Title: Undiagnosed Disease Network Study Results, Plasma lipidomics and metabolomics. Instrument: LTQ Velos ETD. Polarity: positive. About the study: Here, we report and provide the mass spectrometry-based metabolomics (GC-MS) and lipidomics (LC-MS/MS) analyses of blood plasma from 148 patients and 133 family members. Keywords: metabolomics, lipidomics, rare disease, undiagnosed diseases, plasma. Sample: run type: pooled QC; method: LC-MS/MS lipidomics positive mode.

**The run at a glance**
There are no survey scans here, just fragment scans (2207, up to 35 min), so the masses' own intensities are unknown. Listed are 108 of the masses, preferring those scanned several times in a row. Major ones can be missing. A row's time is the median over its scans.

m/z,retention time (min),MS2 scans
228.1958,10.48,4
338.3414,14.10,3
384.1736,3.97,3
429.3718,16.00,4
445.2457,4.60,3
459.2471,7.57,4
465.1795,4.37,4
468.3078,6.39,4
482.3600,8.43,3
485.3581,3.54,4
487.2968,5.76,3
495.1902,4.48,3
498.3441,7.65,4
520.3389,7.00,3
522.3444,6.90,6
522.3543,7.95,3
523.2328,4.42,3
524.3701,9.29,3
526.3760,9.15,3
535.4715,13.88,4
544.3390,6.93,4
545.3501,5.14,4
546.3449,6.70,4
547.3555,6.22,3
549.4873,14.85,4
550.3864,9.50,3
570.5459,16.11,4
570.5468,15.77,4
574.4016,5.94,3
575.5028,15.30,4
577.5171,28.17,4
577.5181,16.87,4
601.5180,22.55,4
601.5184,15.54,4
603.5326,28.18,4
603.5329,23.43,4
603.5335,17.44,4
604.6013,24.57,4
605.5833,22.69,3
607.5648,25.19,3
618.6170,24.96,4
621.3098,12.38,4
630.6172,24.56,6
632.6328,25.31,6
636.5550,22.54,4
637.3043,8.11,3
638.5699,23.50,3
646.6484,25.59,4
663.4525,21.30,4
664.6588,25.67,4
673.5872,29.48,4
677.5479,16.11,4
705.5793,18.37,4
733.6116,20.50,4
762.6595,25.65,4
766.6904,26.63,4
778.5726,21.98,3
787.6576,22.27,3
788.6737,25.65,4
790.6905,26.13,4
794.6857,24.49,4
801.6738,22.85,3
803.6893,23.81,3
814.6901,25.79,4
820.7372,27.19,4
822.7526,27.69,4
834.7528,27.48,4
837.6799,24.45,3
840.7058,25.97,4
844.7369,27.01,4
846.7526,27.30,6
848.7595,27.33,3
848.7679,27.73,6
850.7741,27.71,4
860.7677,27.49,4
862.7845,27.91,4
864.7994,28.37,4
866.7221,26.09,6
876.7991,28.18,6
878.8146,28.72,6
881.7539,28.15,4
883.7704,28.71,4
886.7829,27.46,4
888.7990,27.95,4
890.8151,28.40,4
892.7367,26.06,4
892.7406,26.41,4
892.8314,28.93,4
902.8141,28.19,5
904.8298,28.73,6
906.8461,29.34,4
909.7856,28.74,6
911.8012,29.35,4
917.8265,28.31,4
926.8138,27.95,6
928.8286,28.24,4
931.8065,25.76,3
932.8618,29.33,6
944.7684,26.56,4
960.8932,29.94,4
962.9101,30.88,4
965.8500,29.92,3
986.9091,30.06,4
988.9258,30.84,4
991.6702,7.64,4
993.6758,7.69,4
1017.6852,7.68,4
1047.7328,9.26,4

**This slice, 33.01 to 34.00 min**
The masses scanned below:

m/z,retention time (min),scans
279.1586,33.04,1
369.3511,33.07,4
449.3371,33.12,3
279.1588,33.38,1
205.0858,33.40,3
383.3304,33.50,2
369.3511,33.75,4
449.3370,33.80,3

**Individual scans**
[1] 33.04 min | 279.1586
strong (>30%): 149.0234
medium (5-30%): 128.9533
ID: C16H23O4+; most likely C16H22O4 as [M+H]+. No structure assigned. Class: Benzene and substituted derivatives.
Peaks:
149.0234 = C8H5O3+

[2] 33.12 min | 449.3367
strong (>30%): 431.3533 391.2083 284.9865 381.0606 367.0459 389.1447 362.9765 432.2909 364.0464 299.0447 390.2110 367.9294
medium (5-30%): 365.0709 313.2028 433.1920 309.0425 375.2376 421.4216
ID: The ion is C26H45N2O4+. A better scan would help confirm this. Some main peaks are unassigned, so the spectrum may be mixed.

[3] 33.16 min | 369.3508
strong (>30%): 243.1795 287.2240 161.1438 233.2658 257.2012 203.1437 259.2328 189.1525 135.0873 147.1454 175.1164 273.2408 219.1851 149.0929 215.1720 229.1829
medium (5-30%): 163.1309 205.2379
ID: The ion is C27H45+. A better scan would help confirm this. Some main peaks are unassigned, so the spectrum may be mixed.

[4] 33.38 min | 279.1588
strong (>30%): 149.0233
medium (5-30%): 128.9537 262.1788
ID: C16H23O4+; most likely C16H22O4 as [M+H]+. No structure assigned.
Peaks:
149.0233 = C8H5O3+

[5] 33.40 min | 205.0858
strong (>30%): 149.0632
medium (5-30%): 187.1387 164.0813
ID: Tentative composition C12H13O3+. A better scan would help confirm this. Some main peaks are unassigned, so the spectrum may be mixed.

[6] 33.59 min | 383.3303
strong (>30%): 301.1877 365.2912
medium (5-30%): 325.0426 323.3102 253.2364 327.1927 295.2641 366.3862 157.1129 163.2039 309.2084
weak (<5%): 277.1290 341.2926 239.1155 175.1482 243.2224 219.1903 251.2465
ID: Tentative composition C27H43O+. A better scan would help confirm this. Some main peaks are unassigned, so the spectrum may be mixed.

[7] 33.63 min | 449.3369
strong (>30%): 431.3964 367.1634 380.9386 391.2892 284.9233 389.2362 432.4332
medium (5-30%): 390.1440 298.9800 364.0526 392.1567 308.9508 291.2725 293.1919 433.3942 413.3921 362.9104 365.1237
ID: Tentative composition C26H45N2O4+. A better scan would help confirm this. Some main peaks are unassigned, so the spectrum may be mixed.

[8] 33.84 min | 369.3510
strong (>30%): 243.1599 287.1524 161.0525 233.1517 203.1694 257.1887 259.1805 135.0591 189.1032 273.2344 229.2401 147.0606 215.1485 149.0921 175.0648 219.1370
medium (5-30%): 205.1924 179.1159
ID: The ion is C27H45+. A better scan would help confirm this. Some main peaks are unassigned, so the spectrum may be mixed.

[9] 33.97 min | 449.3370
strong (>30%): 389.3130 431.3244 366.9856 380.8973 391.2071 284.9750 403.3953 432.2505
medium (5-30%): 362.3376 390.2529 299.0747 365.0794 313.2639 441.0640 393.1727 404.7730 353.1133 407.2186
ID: Tentative composition C26H45N2O4+. A better scan would help confirm this. Some main peaks are unassigned, so the spectrum may be mixed.

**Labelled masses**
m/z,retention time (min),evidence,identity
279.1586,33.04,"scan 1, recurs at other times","probably C16H22O4 [M+H]+ (perhaps background, or a peak's tail)"
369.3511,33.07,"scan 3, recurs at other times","probably C27H45+ (the spectrum may be mixed) (perhaps background, or a peak's tail)"
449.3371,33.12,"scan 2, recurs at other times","probably C26H45N2O4+ (the spectrum may be mixed) (perhaps background, or a peak's tail)"
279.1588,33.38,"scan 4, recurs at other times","probably C16H22O4 [M+H]+ (perhaps background, or a peak's tail)"
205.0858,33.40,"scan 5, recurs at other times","tentatively C12H13O3+ (the spectrum may be mixed) (perhaps background, or a peak's tail)"
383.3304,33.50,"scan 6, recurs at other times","tentatively C27H43O+ (the spectrum may be mixed) (perhaps background, or a peak's tail)"
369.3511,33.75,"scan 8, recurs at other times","probably C27H45+ (the spectrum may be mixed) (perhaps background, or a peak's tail)"
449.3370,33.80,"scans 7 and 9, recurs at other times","tentatively C26H45N2O4+ (the spectrum may be mixed) (perhaps background, or a peak's tail)"